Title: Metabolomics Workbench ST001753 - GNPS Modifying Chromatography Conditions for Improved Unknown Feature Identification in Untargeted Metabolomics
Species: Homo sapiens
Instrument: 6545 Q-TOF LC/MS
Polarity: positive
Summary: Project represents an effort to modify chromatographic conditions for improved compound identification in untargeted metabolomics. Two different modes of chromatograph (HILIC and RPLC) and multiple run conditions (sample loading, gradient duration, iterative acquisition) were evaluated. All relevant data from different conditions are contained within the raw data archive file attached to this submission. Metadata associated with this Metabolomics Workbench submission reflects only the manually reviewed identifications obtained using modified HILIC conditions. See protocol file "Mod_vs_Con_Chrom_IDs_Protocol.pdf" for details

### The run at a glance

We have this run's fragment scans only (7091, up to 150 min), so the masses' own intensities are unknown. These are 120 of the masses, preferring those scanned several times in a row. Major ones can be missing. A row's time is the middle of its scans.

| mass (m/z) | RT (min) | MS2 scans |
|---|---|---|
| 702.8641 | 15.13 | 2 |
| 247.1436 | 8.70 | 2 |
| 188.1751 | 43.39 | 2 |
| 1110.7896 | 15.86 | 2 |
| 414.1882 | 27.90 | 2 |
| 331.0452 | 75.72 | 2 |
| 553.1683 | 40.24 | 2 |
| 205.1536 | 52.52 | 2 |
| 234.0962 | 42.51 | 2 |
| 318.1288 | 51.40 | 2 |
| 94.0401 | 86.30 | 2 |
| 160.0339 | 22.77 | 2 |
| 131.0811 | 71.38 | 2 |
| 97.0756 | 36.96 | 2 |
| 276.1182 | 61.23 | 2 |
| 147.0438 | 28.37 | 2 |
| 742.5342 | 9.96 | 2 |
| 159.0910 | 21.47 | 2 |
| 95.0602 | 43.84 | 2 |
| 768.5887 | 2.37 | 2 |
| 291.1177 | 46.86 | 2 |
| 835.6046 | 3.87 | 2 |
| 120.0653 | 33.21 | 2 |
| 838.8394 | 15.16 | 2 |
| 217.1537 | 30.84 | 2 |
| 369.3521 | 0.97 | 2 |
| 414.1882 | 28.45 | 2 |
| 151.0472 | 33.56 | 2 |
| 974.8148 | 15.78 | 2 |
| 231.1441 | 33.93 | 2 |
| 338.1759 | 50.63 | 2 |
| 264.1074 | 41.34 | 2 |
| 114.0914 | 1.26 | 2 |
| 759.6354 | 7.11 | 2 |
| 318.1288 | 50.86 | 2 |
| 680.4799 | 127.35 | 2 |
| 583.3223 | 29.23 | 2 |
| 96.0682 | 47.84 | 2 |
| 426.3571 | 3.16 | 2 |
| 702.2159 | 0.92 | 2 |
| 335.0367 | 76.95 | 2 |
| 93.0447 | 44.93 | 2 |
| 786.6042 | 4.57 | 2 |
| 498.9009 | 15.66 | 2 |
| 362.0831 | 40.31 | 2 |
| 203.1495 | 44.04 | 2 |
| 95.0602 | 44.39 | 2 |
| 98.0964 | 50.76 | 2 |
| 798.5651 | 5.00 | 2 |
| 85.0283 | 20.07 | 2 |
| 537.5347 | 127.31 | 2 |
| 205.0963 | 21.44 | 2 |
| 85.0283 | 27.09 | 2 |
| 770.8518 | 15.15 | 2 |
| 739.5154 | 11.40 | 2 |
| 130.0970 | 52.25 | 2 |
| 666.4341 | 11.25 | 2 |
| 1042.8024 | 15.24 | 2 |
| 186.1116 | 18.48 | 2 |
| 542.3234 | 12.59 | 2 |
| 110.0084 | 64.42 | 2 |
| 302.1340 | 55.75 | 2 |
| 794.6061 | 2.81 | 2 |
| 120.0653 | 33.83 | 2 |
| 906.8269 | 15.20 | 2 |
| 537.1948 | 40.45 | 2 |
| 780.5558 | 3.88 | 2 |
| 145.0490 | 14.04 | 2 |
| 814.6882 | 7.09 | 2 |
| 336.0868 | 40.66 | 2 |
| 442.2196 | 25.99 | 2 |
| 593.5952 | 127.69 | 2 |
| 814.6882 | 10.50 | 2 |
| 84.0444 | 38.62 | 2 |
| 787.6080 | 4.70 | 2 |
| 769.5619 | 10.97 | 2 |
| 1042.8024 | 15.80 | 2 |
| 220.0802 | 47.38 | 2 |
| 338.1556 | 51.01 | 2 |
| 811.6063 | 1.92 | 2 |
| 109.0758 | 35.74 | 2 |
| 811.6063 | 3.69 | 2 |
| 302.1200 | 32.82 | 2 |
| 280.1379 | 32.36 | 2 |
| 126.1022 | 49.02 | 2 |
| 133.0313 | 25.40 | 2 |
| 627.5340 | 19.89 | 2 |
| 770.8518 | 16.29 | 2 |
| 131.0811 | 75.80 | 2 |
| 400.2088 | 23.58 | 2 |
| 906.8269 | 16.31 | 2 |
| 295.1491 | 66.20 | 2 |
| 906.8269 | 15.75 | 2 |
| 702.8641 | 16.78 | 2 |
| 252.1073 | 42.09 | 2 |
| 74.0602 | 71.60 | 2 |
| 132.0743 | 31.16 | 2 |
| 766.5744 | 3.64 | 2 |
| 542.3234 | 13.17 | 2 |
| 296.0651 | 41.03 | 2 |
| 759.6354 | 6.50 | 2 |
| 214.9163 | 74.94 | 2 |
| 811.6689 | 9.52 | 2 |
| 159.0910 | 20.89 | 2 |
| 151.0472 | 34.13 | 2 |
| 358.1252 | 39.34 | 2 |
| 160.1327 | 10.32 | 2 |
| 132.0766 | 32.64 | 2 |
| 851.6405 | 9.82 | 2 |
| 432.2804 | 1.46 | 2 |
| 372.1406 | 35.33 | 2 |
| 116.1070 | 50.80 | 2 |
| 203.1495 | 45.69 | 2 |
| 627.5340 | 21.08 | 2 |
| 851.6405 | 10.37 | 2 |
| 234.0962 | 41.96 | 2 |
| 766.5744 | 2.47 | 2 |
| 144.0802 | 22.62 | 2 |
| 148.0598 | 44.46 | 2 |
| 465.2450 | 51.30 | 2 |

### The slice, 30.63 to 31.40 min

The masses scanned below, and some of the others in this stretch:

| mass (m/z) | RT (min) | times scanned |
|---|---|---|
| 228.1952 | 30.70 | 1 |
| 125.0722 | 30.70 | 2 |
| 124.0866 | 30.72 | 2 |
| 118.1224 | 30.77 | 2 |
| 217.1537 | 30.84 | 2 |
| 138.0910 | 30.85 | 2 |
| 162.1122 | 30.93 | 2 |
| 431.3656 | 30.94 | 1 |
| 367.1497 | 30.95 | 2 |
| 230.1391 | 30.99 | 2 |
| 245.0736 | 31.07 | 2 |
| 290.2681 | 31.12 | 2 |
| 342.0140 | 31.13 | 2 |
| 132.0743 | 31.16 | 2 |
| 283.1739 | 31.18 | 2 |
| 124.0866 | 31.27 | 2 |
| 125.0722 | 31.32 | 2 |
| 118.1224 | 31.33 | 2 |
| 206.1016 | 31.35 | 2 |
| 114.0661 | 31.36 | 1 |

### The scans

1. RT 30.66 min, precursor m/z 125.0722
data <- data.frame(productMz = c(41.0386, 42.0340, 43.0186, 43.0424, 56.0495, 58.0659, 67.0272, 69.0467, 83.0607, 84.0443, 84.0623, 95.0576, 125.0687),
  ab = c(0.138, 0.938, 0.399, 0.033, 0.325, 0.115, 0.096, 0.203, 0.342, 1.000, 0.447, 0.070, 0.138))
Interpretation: Ion formula C6H9N2O+; adduct and structure open. Estimated probability 0.91.
Fragment ions:
41.0386 = C3H5+
42.0340 = C2H4N+
43.0186 = C2H3O+
56.0495 = C3H6N+
58.0659 = C3H8N+
83.0607 = C4H7N2+
84.0443 = C4H6NO+

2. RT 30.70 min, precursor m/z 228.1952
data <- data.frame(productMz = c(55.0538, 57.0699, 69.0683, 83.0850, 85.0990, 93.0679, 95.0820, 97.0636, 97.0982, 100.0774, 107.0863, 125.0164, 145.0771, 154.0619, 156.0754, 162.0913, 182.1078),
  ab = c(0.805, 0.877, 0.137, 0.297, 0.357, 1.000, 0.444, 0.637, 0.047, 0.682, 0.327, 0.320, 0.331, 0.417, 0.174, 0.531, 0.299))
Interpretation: Ion formula C13H26NO2+; adduct and structure open. Some main peaks are unassigned, so the spectrum may be mixed.

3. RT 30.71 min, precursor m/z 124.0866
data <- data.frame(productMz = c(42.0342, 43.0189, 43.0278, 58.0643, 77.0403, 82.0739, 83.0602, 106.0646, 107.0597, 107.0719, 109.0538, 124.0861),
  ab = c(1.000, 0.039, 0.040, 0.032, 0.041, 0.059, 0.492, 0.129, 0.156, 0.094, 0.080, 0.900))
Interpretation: Ion formula C6H10N3+; adduct and structure open. Estimated probability 1.00.
Fragment ions:
42.0342 = C2H4N+
83.0602 = C4H7N2+
107.0597 = C6H7N2+
124.0861 = C6H10N3+ (precursor)

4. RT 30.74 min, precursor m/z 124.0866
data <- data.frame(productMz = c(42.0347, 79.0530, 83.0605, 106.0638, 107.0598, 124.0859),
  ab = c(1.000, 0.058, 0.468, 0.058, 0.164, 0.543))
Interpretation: Ion formula C6H10N3+; adduct and structure open. Estimated probability 1.00.
Fragment ions:
42.0347 = C2H4N+
83.0605 = C4H7N2+
107.0598 = C6H7N2+
124.0859 = C6H10N3+ (precursor)

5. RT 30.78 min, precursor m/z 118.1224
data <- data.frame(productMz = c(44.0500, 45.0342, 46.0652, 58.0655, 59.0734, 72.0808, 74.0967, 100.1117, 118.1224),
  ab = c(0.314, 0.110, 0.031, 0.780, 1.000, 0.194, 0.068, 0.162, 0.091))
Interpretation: [M+H]+ of C6H15NO, probably N,N-Diethylethanolamine, CCN(CC)CCO. Estimated probability 0.80. Class: Organonitrogen compounds.
Chance of each structure for C6H15NO [M+H]+:
N,N-Diethylethanolamine, CCN(CC)CCO: 80%
other: 20%
Fragment ions:
44.0500 = C2H6N+
45.0342 = C2H5O+
58.0655 = C3H8N+
72.0808 = C4H10N+
74.0967 = C4H12N+
100.1117 = C6H14N+
118.1224 = C6H16NO+ (precursor)

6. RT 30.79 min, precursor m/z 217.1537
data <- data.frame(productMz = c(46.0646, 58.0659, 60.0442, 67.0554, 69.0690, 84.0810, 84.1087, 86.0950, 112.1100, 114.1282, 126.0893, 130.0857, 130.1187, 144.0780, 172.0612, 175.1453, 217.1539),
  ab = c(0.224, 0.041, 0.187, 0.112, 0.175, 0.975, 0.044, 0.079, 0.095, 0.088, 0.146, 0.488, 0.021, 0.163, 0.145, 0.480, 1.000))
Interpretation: [M+H]+ of C10H20N2O3; a weak lead is N2-acetyl,N6,N6-dimethyllysine, CC(=O)NC(CCCCN(C)C)C(=O)O or something close to it. Estimated probability 0.52.
Chance of each structure for C10H20N2O3 [M+H]+:
N2-acetyl,N6,N6-dimethyllysine, CC(=O)NC(CCCCN(C)C)C(=O)O: 38%
other: 62%
Fragment ions:
46.0646 = C2H8N+
58.0659 = C3H8N+
60.0442 = C2H6NO+
67.0554 = C5H7+
69.0690 = C5H9+
84.0810 = C5H10N+
114.1282 = C7H16N+
130.0857 = C6H12NO2+
175.1453 = C8H19N2O2+
217.1539 = C10H21N2O3+ (precursor)

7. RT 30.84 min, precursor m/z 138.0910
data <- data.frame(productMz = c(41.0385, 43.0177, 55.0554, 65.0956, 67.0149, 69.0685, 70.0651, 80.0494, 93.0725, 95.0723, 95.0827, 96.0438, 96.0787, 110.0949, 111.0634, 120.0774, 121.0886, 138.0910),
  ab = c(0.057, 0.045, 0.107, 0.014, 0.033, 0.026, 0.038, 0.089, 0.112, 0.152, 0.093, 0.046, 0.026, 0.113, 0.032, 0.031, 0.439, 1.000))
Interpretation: Likely formula C8H11NO ([M+H]+, ion C8H12NO+). Estimated probability 0.71.
Chance of each structure:
2,4,6-Trimethylpyridine 1-oxide, Cc1cc(C)[n+]([O-])c(C)c1 as [M+H]+: 25%
1-hydroxy-2,4,5-trimethylpyridin-1-ium, Cc1cc(C)[n+](O)cc1C as [M]+: 13%
1-hydroxy-2,3,6-trimethylpyridin-1-ium, Cc1ccc(C)[n+](O)c1C as [M]+: 9%
1-hydroxy-2,3,4-trimethylpyridin-1-ium, Cc1cc[n+](O)c(C)c1C as [M]+: 7%
2,3,5-trimethyl-1-oxidopyridin-1-ium, Cc1cc(C)c(C)[n+]([O-])c1 as [M+H]+: 4%
other: 42%
Fragment ions:
41.0385 = C3H5+
43.0177 = C2H3O+
55.0554 = C4H7+
70.0651 = C4H8N+
80.0494 = C5H6N+
96.0438 = C5H6NO+
121.0886 = C8H11N+•
138.0910 = C8H12NO+ (precursor)

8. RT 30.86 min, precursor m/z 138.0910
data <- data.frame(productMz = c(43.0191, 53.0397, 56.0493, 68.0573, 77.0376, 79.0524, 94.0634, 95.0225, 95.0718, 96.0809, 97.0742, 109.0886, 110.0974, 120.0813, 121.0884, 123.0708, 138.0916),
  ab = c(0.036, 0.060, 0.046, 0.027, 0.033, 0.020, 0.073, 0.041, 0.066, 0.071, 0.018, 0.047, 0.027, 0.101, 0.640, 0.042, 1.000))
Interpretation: Ion formula C8H12NO+; adduct and structure open. Estimated probability 0.99.
Chance of each structure:
2,4,6-Trimethylpyridine 1-oxide, Cc1cc(C)[n+]([O-])c(C)c1 as [M+H]+: 17%
1-hydroxy-3,4,5-trimethylpyridin-1-ium, Cc1c[n+](O)cc(C)c1C as [M]+: 9%
1-hydroxy-2,3,4-trimethylpyridin-1-ium, Cc1cc[n+](O)c(C)c1C as [M]+: 9%
1-hydroxy-2,3,6-trimethylpyridin-1-ium, Cc1ccc(C)[n+](O)c1C as [M]+: 8%
2,4,5-trimethyl-1-oxidopyridin-1-ium, Cc1cc(C)[n+]([O-])cc1C as [M+H]+: 4%
other: 53%
Fragment ions:
53.0397 = C4H5+
56.0493 = C3H6N+
77.0376 = C6H5+
96.0809 = C6H10N+
110.0974 = C7H12N+
120.0813 = C8H10N+
121.0884 = C8H11N+•
138.0916 = C8H12NO+ (precursor)

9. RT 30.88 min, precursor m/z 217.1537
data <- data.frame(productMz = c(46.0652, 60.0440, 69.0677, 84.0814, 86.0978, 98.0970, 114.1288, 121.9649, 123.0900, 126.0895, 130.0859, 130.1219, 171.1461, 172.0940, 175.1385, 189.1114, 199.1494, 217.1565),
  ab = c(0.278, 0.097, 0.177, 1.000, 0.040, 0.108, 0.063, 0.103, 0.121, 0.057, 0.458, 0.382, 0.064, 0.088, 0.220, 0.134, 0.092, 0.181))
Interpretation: [M+H]+ of C10H20N2O3; best candidate, uncertain: N2-acetyl,N6,N6-dimethyllysine, CC(=O)NC(CCCCN(C)C)C(=O)O. Estimated probability 0.69. Class: Carboxylic acids and derivatives.
Chance of each structure for C10H20N2O3 [M+H]+:
N2-acetyl,N6,N6-dimethyllysine, CC(=O)NC(CCCCN(C)C)C(=O)O: 69%
other: 31%
Fragment ions:
46.0652 = C2H8N+
60.0440 = C2H6NO+
84.0814 = C5H10N+
98.0970 = C6H12N+
114.1288 = C7H16N+
130.0859 = C6H12NO2+
130.1219 = C7H16NO+
217.1565 = C10H21N2O3+ (precursor)

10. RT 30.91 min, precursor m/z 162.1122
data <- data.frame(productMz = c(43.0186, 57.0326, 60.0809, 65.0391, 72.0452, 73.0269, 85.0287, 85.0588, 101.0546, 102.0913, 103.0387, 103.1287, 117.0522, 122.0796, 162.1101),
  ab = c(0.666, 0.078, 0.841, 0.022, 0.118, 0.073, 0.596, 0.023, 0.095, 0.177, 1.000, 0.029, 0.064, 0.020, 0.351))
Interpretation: Ion formula C7H16NO3+; adduct and structure open. Estimated probability 1.00. Class: Organonitrogen compounds.
Fragment ions:
43.0186 = C2H3O+
57.0326 = C3H5O+
60.0809 = C3H10N+
72.0452 = C3H6NO+
85.0287 = C4H5O2+
102.0913 = C5H12NO+
103.0387 = C4H7O3+

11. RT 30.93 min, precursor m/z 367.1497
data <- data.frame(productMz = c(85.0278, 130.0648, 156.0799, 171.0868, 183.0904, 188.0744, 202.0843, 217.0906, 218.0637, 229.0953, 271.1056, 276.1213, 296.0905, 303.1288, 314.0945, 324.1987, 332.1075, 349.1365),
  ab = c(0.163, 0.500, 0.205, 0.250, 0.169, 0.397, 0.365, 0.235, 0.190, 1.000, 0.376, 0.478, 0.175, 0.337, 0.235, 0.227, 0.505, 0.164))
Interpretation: Likely formula C17H22N2O7 ([M+H]+, ion C17H23N2O7+). Estimated probability 0.81.
Fragment ions:
85.0278 = C4H5O2+
130.0648 = C9H8N+
156.0799 = C11H10N+
183.0904 = C12H11N2+
229.0953 = C13H13N2O2+
276.1213 = C15H18NO4+
296.0905 = C17H14NO4+
303.1288 = C13H21NO7+•
349.1365 = C17H21N2O6+

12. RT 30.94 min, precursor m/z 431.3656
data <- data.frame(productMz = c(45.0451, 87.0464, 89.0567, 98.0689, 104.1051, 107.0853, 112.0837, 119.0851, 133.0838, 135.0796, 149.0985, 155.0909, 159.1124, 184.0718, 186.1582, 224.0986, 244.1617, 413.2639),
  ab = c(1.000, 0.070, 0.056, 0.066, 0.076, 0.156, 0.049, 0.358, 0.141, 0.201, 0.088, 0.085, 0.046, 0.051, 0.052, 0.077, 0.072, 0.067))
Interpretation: Small ions: 119.0851 C9H11+, 107.0853 C8H11+. No formula scored well. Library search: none.

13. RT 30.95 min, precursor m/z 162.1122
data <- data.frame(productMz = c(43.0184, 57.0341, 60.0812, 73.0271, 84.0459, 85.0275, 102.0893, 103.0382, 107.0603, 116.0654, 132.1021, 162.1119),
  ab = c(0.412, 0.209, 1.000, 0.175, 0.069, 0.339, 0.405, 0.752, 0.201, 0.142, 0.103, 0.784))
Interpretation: Ion formula C7H16NO3+; adduct and structure open. Estimated probability 1.00. Class: Organonitrogen compounds.
Fragment ions:
43.0184 = C2H3O+
57.0341 = C3H5O+
60.0812 = C3H10N+
73.0271 = C3H5O2+
85.0275 = C4H5O2+
103.0382 = C4H7O3+
132.1021 = C6H14NO2+
162.1119 = C7H16NO3+ (precursor)

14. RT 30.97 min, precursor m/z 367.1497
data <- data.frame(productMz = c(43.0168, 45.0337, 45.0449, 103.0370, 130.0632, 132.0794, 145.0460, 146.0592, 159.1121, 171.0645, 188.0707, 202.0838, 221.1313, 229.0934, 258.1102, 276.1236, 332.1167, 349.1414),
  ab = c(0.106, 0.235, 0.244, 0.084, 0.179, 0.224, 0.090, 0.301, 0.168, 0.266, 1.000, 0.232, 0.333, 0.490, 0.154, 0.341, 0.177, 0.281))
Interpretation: Likely formula C17H22N2O7 ([M+H]+, ion C17H23N2O7+). Estimated probability 0.73.
Fragment ions:
43.0168 = C2H3O+
45.0337 = C2H5O+
132.0794 = C9H10N+
146.0592 = C9H8NO+
159.1121 = C7H15N2O2+
171.0645 = C8H11O4+
188.0707 = C11H10NO2+
229.0934 = C10H15NO5+•
276.1236 = C15H18NO4+
349.1414 = C17H21N2O6+

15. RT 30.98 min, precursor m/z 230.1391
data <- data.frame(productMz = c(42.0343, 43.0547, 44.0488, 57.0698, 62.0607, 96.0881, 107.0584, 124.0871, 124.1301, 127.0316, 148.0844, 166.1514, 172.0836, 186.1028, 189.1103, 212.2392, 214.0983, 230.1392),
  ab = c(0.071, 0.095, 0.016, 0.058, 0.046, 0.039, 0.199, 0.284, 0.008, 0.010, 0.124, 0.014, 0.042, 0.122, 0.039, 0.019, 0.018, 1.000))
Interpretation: Ion formula C12H16N5+; adduct and structure open. Estimated probability 0.92. Class: Diazines. A better scan would help confirm this.
Fragment ions:
42.0343 = C2H4N+
43.0547 = C3H7+
44.0488 = C2H6N+
57.0698 = C4H9+
124.0871 = C6H10N3+
186.1028 = C11H12N3+
230.1392 = C12H16N5+ (precursor)

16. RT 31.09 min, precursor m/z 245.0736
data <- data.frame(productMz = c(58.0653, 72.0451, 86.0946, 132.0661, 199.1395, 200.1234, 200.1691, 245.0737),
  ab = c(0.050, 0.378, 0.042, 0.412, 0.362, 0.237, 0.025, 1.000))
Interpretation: Small ions: 132.0661 C5H10NO3+, 72.0451 C3H6NO+, 58.0653 C3H8N+. No formula scored well. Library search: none.

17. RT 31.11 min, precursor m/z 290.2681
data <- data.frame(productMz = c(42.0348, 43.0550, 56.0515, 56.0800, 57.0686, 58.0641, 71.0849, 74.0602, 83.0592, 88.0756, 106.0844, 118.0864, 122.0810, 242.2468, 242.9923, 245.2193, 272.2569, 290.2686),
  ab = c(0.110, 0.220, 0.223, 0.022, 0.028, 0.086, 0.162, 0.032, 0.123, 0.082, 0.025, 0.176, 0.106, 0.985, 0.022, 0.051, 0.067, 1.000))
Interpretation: Likely formula C16H35NO3 ([M+H]+, ion C16H36NO3+). Estimated probability 0.86. Class: Organonitrogen compounds.
Chance of each structure for C16H35NO3 [M+H]+:
N,N-bis(2-hydroxyethyl)dodecan-1-amine oxide, CCCCCCCCCCCC[N+]([O-])(CCO)CCO: 49%
other: 51%
Fragment ions:
42.0348 = C2H4N+
43.0550 = C3H7+
58.0641 = C3H8N+
71.0849 = C5H11+
88.0756 = C4H10NO+
118.0864 = C5H12NO2+
122.0810 = C4H12NO3+
242.2468 = C15H32NO+
272.2569 = C16H34NO2+
290.2686 = C16H36NO3+ (precursor)

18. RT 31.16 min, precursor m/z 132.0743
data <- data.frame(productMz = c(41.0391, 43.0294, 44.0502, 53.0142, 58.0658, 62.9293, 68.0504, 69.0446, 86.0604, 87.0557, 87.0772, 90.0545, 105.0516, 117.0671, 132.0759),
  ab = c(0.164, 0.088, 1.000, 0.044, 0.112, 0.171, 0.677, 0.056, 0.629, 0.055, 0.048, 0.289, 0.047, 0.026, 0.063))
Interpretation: Small ions: 90.0545 C3H8NO2+. No formula scored well. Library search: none.

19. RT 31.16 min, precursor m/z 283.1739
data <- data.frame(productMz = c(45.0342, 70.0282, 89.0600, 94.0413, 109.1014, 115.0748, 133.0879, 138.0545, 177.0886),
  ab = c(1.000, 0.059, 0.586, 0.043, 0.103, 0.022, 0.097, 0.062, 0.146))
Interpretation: Best structure, with high confidence: Hexaethylene glycol, OCCOCCOCCOCCOCCOCCO (C12H26O7, [M+H]+). Estimated probability 0.95. Class: Organooxygen compounds.
Chance of each structure for C12H26O7 [M+H]+:
Hexaethylene glycol, OCCOCCOCCOCCOCCOCCO: 95%
other: 5%
Fragment ions:
45.0342 = C2H5O+
89.0600 = C4H9O2+ (*CCOCCO)
109.1014 = C8H13+

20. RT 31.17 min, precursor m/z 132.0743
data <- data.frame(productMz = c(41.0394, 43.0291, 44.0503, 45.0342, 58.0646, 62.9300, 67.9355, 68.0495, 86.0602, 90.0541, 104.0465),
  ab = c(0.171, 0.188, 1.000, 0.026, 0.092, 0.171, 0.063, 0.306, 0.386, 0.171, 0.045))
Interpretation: Small ions: 90.0541 C3H8NO2+, 58.0646 C3H8N+. No formula scored well. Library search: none.

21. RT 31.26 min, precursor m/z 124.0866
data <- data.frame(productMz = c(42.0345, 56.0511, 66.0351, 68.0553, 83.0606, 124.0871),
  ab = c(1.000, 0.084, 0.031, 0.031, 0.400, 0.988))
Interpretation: Ion formula C6H10N3+; adduct and structure open. Estimated probability 0.98.
Fragment ions:
42.0345 = C2H4N+
83.0606 = C4H7N2+
124.0871 = C6H10N3+ (precursor)

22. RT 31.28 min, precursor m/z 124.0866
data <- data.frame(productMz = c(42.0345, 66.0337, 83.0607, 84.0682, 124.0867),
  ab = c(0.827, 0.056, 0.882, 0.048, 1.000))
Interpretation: Ion formula C6H10N3+; adduct and structure open. Estimated probability 0.98.
Fragment ions:
42.0345 = C2H4N+
66.0337 = C4H4N+
83.0607 = C4H7N2+
124.0867 = C6H10N3+ (precursor)

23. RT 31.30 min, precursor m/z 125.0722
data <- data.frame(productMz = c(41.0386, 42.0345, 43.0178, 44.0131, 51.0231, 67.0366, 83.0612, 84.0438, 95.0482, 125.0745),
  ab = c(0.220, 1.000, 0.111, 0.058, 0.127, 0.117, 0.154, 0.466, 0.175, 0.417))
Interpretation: Ion formula C6H9N2O+; adduct and structure open. Estimated probability 0.91.
Fragment ions:
41.0386 = C3H5+
42.0345 = C2H4N+
43.0178 = C2H3O+
44.0131 = CH2NO+
51.0231 = C4H3+
83.0612 = C4H7N2+
84.0438 = C4H6NO+

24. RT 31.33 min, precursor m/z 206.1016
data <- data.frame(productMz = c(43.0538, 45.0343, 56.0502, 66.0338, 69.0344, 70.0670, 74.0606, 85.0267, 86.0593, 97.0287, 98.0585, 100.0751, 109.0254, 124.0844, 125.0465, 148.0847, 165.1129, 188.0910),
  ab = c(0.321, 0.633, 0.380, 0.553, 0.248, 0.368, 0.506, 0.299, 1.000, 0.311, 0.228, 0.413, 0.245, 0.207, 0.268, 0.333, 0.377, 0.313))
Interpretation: Ion formula C8H16NO5+; adduct and structure open. Estimated probability 0.98.
Fragment ions:
43.0538 = C3H7+
45.0343 = C2H5O+
56.0502 = C3H6N+
66.0338 = C4H4N+
69.0344 = C4H5O+
74.0606 = C3H8NO+
86.0593 = C4H8NO+
97.0287 = C5H5O2+
100.0751 = C5H10NO+
125.0465 = C6H7NO2+•
188.0910 = C8H14NO4+

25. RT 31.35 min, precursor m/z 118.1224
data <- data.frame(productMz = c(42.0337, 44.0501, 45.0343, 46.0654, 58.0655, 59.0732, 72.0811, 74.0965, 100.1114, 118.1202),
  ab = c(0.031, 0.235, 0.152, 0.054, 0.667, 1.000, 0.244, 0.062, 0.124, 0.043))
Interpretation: [M+H]+ of C6H15NO, probably N,N-Diethylethanolamine, CCN(CC)CCO. Estimated probability 0.80.
Chance of each structure for C6H15NO [M+H]+:
N,N-Diethylethanolamine, CCN(CC)CCO: 80%
other: 20%
Fragment ions:
44.0501 = C2H6N+
45.0343 = C2H5O+
46.0654 = C2H8N+
58.0655 = C3H8N+
72.0811 = C4H10N+
74.0965 = C4H12N+
100.1114 = C6H14N+

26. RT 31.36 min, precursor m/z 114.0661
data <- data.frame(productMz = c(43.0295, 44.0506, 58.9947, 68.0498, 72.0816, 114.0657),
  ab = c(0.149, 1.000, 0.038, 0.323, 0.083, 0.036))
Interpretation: [M+H-H2O]+ of C4H9N3O2; best candidate, uncertain: Creatine, CN(CC(=O)O)C(=N)N. Another ion of the same compound would help confirm this. Estimated probability 0.53.
Fragment ions:
44.0506 = C2H6N+
114.0657 = C4H8N3O+ (precursor)

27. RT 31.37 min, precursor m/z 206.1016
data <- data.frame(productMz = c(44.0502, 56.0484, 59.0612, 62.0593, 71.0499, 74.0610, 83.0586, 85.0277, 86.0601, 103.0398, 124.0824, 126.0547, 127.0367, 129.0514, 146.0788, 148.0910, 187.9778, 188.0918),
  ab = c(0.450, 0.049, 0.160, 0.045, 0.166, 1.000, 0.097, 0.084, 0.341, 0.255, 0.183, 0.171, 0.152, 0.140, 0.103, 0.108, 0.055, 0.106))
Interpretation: Best ion formula, uncertain: C8H16NO5+. Estimated probability 0.84.
Fragment ions:
44.0502 = C2H6N+
56.0484 = C3H6N+
62.0593 = C2H8NO+
71.0499 = C4H7O+
74.0610 = C3H8NO+
85.0277 = C4H5O2+
86.0601 = C4H8NO+
103.0398 = C4H7O3+
126.0547 = C6H8NO2+
188.0918 = C8H14NO4+

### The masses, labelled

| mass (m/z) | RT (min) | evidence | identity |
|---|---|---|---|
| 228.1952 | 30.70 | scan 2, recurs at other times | probably C13H26NO2+ (the spectrum may be mixed) (perhaps background, or a peak's tail) |
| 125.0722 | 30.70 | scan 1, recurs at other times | C6H9N2O+ (perhaps background, or a peak's tail) |
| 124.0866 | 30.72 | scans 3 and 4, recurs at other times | C6H10N3+ (perhaps background, or a peak's tail) |
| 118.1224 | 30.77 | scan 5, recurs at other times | likely N,N-Diethylethanolamine, C6H15NO [M+H]+, usually a lab contaminant (perhaps background, or a peak's tail) |
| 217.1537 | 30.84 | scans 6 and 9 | tentatively N2-acetyl,N6,N6-dimethyllysine or an isomer, C10H20N2O3 [M+H]+ |
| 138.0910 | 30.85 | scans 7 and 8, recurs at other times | probably C8H11NO [M+H]+ (perhaps background, or a peak's tail) |
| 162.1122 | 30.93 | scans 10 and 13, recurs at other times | C7H16NO3+ (perhaps background, or a peak's tail) |
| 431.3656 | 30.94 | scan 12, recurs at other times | unknown (perhaps background, or a peak's tail) |
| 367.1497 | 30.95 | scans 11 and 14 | probably C17H22N2O7 [M+H]+ |
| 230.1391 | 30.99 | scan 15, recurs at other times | probably C12H16N5+ (perhaps background, or a peak's tail) |
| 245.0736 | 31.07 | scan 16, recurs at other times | unknown (perhaps background, or a peak's tail) |
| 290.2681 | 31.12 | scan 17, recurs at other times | probably C16H35NO3 [M+H]+ (perhaps background, or a peak's tail) |
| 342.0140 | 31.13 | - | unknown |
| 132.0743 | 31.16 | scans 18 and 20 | unknown |
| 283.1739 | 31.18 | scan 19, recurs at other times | Hexaethylene glycol, C12H26O7 [M+H]+, usually a lab contaminant (perhaps background, or a peak's tail) |
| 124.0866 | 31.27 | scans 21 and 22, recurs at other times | C6H10N3+ (perhaps background, or a peak's tail) |
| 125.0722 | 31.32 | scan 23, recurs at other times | C6H9N2O+ (perhaps background, or a peak's tail) |
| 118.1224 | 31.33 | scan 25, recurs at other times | likely N,N-Diethylethanolamine, C6H15NO [M+H]+, usually a lab contaminant (perhaps background, or a peak's tail) |
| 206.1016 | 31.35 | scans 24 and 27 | C8H16NO5+ |
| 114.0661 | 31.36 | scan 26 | tentatively Creatine, C4H9N3O2 [M+H-H2O]+ |